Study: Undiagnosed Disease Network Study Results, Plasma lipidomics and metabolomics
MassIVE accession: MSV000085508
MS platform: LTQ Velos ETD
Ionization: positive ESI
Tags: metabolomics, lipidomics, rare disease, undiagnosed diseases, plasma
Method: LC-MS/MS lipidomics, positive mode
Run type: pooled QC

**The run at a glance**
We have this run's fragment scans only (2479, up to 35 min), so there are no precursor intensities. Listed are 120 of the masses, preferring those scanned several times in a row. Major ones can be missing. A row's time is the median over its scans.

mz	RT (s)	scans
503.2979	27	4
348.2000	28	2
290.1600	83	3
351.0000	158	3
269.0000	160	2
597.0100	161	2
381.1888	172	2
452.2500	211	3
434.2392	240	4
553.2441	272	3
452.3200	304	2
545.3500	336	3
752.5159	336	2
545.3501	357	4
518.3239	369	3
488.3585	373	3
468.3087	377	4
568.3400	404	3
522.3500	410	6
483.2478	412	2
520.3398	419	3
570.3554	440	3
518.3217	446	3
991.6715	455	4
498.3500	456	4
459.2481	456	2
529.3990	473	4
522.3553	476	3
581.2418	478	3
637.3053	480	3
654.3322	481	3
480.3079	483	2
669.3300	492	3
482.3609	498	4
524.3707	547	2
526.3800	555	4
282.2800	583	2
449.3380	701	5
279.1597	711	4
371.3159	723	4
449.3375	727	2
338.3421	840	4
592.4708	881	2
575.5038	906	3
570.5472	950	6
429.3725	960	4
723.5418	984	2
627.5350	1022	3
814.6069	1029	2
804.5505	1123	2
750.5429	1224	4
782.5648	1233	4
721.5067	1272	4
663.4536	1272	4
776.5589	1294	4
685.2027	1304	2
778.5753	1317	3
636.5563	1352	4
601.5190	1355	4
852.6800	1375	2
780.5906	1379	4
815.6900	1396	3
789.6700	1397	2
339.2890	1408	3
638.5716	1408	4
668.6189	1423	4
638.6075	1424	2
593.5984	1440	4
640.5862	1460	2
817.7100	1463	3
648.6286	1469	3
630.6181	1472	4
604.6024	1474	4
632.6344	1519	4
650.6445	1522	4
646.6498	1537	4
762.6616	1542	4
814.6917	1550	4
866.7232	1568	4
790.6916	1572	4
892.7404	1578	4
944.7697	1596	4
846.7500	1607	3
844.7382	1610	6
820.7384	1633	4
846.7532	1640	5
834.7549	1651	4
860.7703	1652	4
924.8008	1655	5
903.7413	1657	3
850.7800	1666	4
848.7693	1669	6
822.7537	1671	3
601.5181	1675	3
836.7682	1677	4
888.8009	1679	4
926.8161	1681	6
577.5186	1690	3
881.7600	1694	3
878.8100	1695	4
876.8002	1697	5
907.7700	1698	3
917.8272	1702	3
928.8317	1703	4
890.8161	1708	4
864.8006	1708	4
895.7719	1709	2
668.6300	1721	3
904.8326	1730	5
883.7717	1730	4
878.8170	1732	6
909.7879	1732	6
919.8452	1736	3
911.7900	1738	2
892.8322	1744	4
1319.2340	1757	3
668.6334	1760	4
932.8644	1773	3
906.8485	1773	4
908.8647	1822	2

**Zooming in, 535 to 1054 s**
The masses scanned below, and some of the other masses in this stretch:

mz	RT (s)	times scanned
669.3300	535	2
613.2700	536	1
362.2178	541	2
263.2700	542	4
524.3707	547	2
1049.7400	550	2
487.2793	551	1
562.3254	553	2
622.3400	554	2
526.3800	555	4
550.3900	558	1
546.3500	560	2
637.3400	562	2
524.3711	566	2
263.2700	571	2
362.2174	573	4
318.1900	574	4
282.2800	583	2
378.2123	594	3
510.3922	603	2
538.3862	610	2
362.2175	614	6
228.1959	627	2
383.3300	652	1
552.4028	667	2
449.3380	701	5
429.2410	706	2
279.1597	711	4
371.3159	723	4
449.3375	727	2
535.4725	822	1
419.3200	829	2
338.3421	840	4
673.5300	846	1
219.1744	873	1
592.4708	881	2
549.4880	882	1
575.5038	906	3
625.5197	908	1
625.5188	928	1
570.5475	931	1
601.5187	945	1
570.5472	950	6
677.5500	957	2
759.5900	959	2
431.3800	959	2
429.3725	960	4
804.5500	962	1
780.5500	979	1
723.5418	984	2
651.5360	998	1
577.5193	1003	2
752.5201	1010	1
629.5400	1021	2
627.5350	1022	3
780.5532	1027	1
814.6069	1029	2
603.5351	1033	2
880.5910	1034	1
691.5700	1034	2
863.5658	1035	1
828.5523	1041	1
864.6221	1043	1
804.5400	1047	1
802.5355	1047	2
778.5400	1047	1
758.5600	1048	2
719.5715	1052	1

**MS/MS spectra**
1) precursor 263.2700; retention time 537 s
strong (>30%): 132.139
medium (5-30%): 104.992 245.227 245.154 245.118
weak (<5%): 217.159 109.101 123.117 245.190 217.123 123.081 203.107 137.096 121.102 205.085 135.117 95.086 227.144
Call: Ion formula probably C14H35N2O2+. Confidence 0.74.
Annotated peaks:
  m/z 132.139 C7H18NO+

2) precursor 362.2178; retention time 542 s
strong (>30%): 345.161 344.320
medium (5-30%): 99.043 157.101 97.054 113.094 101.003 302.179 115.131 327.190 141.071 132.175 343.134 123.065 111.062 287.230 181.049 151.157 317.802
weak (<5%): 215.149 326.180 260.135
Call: Ion formula C17H32NO7+; adduct and structure open. This scan alone may not settle the call.

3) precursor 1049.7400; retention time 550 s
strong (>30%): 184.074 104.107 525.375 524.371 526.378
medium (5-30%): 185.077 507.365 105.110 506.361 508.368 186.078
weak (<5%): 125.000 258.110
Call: Ion formula probably C52H109N2O14P2+. What was isolated is the M+2 isotope of that ion. Confidence 0.68.

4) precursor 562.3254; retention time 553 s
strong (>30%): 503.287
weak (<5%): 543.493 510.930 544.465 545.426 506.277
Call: Ion formula C26H54KNO7P+; adduct and structure open. This scan alone may not settle the call.

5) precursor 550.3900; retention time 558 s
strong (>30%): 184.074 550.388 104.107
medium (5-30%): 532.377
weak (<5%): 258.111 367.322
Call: Lipid LPC 20:1 (C28H56NO7P, [M+H]+); chains and positions are not fixed. Confidence 0.99.
Annotated peaks:
  m/z 104.107 C5H14NO+
  m/z 184.074 C5H15NO4P+
  m/z 532.377 C28H55NO6P+ (H2O lost)
  m/z 550.388 precursor

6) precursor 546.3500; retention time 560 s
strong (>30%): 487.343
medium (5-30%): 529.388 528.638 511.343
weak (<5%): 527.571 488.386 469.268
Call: Ion formula probably C26H54NNaO7P+. This scan alone may not settle the call. Confidence 0.67.

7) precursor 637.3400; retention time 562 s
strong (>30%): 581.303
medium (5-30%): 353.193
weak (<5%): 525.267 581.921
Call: Formula: undetermined. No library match.

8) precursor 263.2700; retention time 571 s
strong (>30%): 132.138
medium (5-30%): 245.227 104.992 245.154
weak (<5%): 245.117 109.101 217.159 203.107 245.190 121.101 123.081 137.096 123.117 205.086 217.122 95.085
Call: Ion formula probably C14H35N2O2+. Confidence 0.74.
Annotated peaks:
  m/z 132.138 C7H18NO+

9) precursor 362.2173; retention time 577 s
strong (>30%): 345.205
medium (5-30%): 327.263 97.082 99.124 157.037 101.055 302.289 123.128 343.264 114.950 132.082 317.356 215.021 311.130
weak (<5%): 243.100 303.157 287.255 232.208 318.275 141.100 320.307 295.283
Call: Ion formula C17H32NO7+; adduct and structure open. This scan alone may not settle the call.

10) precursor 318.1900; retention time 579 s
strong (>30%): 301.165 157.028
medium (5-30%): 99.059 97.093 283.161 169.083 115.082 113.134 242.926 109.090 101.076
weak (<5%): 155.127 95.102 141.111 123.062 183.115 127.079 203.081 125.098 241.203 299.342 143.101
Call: Ion formula probably C15H28NO6+. This scan alone may not settle the call. Confidence 0.78.
Annotated peaks:
  m/z 301.165 C15H25O6+ (NH3 lost)

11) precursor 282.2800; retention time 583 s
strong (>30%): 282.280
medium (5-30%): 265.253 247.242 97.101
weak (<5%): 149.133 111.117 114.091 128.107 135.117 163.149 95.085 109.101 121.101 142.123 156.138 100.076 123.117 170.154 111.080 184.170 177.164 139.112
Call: A weak lead: FA 18:1 amide, C18H35NO, [M+H]+. Confidence 0.61.
Annotated peaks:
  m/z 95.085 C7H11+
  m/z 97.101 C7H13+
  m/z 100.076 C5H10NO+
  m/z 109.101 C8H13+
  m/z 111.080 C7H11O+
  m/z 111.117 C8H15+
  m/z 114.091 C6H12NO+
  m/z 121.101 C9H13+
  m/z 123.117 C9H15+
  m/z 128.107 C7H14NO+
  m/z 135.117 C10H15+
  m/z 139.112 C9H15O+
  m/z 142.123 C8H16NO+
  m/z 149.133 C11H17+
  m/z 156.138 C9H18NO+
  m/z 170.154 C10H20NO+
  m/z 184.170 C11H22NO+ (C7H14 lost)
  m/z 247.242 C18H31+ (H2O + NH3 lost)
  m/z 265.253 C18H33O+ (NH3 lost)
  m/z 282.280 precursor

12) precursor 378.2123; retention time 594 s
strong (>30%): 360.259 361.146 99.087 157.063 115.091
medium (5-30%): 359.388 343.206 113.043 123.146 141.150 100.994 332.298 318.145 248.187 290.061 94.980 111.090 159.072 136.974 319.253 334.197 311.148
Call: Ion formula probably C17H32NO8+. This scan alone may not settle the call.

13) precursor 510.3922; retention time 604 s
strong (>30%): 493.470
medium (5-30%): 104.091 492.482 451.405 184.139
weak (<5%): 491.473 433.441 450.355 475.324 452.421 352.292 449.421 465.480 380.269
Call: Ion formula probably C26H57NO6P+. This scan alone may not settle the call.

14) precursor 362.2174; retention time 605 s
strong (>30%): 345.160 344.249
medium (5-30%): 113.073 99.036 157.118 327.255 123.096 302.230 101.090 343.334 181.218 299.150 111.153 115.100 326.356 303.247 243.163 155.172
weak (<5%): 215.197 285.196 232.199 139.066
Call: Ion formula C17H32NO7+; adduct and structure open. This scan alone may not settle the call.

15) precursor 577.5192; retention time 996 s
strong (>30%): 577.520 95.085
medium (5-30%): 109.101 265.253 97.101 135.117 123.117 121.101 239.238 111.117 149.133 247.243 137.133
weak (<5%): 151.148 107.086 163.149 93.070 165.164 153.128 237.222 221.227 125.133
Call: Ion formula C37H69O4+; adduct and structure open. Confidence 1.00. Class: Glycerolipids.
Annotated peaks:
  m/z 93.070 C7H9+
  m/z 95.085 C7H11+
  m/z 97.101 C7H13+
  m/z 107.086 C8H11+
  m/z 109.101 C8H13+
  m/z 111.117 C8H15+
  m/z 121.101 C9H13+
  m/z 123.117 C9H15+
  m/z 125.133 C9H17+
  m/z 135.117 C10H15+
  m/z 137.133 C10H17+
  m/z 149.133 C11H17+
  m/z 151.148 C11H19+
  m/z 153.128 C10H17O+
  m/z 163.149 C12H19+
  m/z 165.164 C12H21+
  m/z 221.227 C16H29+
  m/z 237.222 C16H29O+
  m/z 239.238 C16H31O+
  m/z 247.243 C18H31+
  m/z 265.253 C18H33O+
  m/z 577.520 precursor

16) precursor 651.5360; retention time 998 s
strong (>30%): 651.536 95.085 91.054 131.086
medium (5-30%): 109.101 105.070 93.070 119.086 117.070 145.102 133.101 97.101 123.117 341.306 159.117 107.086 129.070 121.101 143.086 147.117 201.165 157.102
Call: C43H71O4+; most likely C43H72O5 as [M+H-H2O]+. No structure assigned. Confidence 0.95. Class: Glycerolipids.
Annotated peaks:
  m/z 91.054 C7H7+
  m/z 93.070 C7H9+
  m/z 95.085 C7H11+
  m/z 97.101 C7H13+
  m/z 105.070 C8H9+
  m/z 107.086 C8H11+
  m/z 109.101 C8H13+
  m/z 117.070 C9H9+
  m/z 119.086 C9H11+
  m/z 121.101 C9H13+
  m/z 123.117 C9H15+
  m/z 129.070 C10H9+
  m/z 131.086 C10H11+
  m/z 133.101 C10H13+
  m/z 143.086 C11H11+
  m/z 145.102 C11H13+
  m/z 147.117 C11H15+
  m/z 157.102 C12H13+
  m/z 159.117 C12H15+
  m/z 201.165 C15H21+
  m/z 341.306 C21H41O3+
  m/z 651.536 precursor

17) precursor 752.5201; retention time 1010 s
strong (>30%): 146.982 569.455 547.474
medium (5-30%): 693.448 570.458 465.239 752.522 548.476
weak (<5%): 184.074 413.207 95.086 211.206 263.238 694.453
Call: C40H76NNaO8P+; most likely C40H76NO8P as [M+Na]+. No structure assigned. Confidence 0.99.
Annotated peaks:
  m/z 146.982 C2H5NaO4P+
  m/z 465.239 C23H39NaO6P+
  m/z 547.474 C35H63O4+
  m/z 693.448 C37H67NaO8P+ (C3H9N lost)
  m/z 752.522 precursor

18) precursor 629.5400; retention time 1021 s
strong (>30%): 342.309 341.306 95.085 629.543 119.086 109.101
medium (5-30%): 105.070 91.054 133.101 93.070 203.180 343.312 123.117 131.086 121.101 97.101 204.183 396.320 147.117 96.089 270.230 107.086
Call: Ion formula probably C41H71O4+. What was isolated is the M+2 isotope of that ion. Confidence 0.77.

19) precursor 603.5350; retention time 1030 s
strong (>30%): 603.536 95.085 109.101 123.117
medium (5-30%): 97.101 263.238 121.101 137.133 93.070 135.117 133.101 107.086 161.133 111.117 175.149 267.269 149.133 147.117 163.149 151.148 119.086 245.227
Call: C39H71O4+; most likely C39H72O5 as [M+H-H2O]+. No structure assigned. Confidence 0.92. Class: Glycerolipids.
Annotated peaks:
  m/z 93.070 C7H9+
  m/z 95.085 C7H11+
  m/z 97.101 C7H13+
  m/z 107.086 C8H11+
  m/z 109.101 C8H13+
  m/z 111.117 C8H15+
  m/z 119.086 C9H11+
  m/z 121.101 C9H13+
  m/z 123.117 C9H15+
  m/z 133.101 C10H13+
  m/z 135.117 C10H15+
  m/z 137.133 C10H17+
  m/z 147.117 C11H15+
  m/z 149.133 C11H17+
  m/z 151.148 C11H19+
  m/z 161.133 C12H17+
  m/z 163.149 C12H19+
  m/z 175.149 C13H19+
  m/z 245.227 C18H29+
  m/z 263.238 C18H31O+
  m/z 267.269 C18H35O+
  m/z 603.536 precursor

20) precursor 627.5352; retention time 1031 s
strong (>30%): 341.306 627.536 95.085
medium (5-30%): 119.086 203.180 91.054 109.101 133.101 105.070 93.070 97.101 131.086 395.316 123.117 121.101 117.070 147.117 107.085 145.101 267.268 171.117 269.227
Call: Ion formula probably C41H71O4+.
Annotated peaks:
  m/z 91.054 C7H7+
  m/z 93.070 C7H9+
  m/z 95.085 C7H11+
  m/z 97.101 C7H13+
  m/z 105.070 C8H9+
  m/z 107.085 C8H11+
  m/z 109.101 C8H13+
  m/z 117.070 C9H9+
  m/z 119.086 C9H11+
  m/z 121.101 C9H13+
  m/z 123.117 C9H15+
  m/z 131.086 C10H11+
  m/z 133.101 C10H13+
  m/z 145.101 C11H13+
  m/z 147.117 C11H15+
  m/z 171.117 C13H15+
  m/z 203.180 C15H23+
  m/z 267.268 C18H35O+
  m/z 269.227 C20H29+
  m/z 341.306 C21H41O3+
  m/z 395.316 C24H43O4+
  m/z 627.536 precursor

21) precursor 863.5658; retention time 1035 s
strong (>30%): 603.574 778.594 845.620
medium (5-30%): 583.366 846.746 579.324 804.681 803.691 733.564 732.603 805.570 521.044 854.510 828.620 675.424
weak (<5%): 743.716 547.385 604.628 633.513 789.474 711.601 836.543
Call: Ion formula probably C45H84O13P+. This scan alone may not settle the call.

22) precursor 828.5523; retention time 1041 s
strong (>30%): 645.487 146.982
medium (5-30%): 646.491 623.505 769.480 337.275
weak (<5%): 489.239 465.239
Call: C46H80NNaO8P+; most likely C46H80NO8P as [M+Na]+. No structure assigned. Confidence 0.99. Class: Glycerophospholipids.
Annotated peaks:
  m/z 146.982 C2H5NaO4P+
  m/z 337.275 C21H37O3+
  m/z 623.505 C41H67O4+
  m/z 769.480 C43H71NaO8P+ (C3H9N lost)

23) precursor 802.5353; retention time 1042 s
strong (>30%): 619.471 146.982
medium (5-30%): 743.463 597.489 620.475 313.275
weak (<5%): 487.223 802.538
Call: C44H78NNaO8P+; most likely C44H78NO8P as [M+Na]+. No structure assigned. Confidence 0.99. Class: Glycerophospholipids.
Annotated peaks:
  m/z 146.982 C2H5NaO4P+
  m/z 313.275 C19H37O3+
  m/z 487.223 C25H37NaO6P+
  m/z 597.489 C39H65O4+
  m/z 743.463 C41H69NaO8P+ (C3H9N lost)
  m/z 802.538 precursor

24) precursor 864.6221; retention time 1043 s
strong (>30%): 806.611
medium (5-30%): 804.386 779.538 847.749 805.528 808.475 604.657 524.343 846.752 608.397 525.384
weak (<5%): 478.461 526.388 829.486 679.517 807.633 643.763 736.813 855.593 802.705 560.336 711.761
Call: Ion formula probably C46H90NO11S+. This scan alone may not settle the call.

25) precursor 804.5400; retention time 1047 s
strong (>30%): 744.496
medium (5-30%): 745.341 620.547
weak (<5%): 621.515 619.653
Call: Ion formula probably C44H78NNaO8P+. What was isolated is the M+2 isotope of that ion.

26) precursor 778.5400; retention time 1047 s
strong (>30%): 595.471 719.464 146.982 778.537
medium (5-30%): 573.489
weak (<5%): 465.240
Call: Ion formula probably C42H78NNaO8P+. Confidence 0.51. Class: Glycerophospholipids.
Annotated peaks:
  m/z 146.982 C2H5NaO4P+
  m/z 719.464 C39H69NaO8P+ (C3H9N lost)
  m/z 778.537 precursor

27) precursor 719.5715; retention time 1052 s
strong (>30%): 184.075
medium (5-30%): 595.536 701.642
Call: Probably SM 34:1;O3, C39H79N2O7P, as [M+H]+. This scan alone may not settle the call. Confidence 0.74.
Annotated peaks:
  m/z 184.075 C12H10NO+

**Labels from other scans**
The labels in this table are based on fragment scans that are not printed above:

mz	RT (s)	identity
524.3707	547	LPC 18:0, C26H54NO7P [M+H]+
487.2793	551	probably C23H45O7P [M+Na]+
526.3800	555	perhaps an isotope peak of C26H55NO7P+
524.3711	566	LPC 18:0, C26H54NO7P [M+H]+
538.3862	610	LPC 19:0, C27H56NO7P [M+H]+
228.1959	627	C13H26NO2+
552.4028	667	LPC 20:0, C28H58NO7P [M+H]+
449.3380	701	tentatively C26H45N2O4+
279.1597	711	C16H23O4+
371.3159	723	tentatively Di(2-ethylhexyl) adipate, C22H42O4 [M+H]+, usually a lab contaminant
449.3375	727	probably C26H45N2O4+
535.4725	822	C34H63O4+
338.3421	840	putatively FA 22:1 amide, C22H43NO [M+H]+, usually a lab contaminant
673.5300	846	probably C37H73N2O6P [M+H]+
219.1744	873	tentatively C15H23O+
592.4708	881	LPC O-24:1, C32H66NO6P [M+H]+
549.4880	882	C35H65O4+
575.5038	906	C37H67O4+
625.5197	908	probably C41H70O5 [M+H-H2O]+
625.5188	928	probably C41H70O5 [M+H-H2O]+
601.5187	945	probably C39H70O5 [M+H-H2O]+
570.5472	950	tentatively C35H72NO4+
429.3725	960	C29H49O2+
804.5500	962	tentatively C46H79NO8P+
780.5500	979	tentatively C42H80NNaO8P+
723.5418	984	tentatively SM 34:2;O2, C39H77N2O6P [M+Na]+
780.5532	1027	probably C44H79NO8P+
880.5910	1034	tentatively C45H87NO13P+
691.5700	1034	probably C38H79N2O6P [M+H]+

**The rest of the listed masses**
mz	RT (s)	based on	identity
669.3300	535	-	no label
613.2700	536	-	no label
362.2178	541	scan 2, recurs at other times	probably C17H32NO7+ (perhaps background, or a peak's tail)
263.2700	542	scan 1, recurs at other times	tentatively C14H35N2O2+ (perhaps background, or a peak's tail)
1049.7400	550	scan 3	perhaps an isotope peak of C52H109N2O14P2+
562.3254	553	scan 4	probably C26H54KNO7P+
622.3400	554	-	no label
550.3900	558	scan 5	LPC 20:1, C28H56NO7P [M+H]+
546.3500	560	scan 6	tentatively C26H54NNaO7P+
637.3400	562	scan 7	no label
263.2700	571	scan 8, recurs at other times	tentatively C14H35N2O2+ (perhaps background, or a peak's tail)
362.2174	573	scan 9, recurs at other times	probably C17H32NO7+ (perhaps background, or a peak's tail)
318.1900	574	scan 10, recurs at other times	tentatively C15H28NO6+ (perhaps background, or a peak's tail)
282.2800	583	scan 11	tentatively FA 18:1 amide, C18H35NO [M+H]+, usually a lab contaminant
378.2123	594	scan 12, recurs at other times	tentatively C17H32NO8+ (perhaps background, or a peak's tail)
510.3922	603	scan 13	tentatively C26H57NO6P+
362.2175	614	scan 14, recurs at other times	probably C17H32NO7+ (perhaps background, or a peak's tail)
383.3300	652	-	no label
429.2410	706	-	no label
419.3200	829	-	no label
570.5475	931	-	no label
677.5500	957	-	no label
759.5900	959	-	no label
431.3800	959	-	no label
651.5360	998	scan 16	probably C43H72O5 [M+H-H2O]+
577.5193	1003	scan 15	C37H69O4+
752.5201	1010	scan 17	probably C40H76NO8P [M+Na]+
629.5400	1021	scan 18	perhaps an isotope peak of C41H71O4+
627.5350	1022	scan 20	tentatively C41H71O4+
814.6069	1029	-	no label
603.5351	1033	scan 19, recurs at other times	probably C39H72O5 [M+H-H2O]+ (perhaps background, or a peak's tail)
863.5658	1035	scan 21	tentatively C45H84O13P+
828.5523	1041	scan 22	probably C46H80NO8P [M+Na]+
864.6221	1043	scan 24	tentatively C46H90NO11S+
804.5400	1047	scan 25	perhaps an isotope peak of C44H78NNaO8P+
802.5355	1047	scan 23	probably C44H78NO8P [M+Na]+
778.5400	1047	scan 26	tentatively C42H78NNaO8P+
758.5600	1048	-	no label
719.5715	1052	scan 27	likely SM 34:1;O3, C39H79N2O7P [M+H]+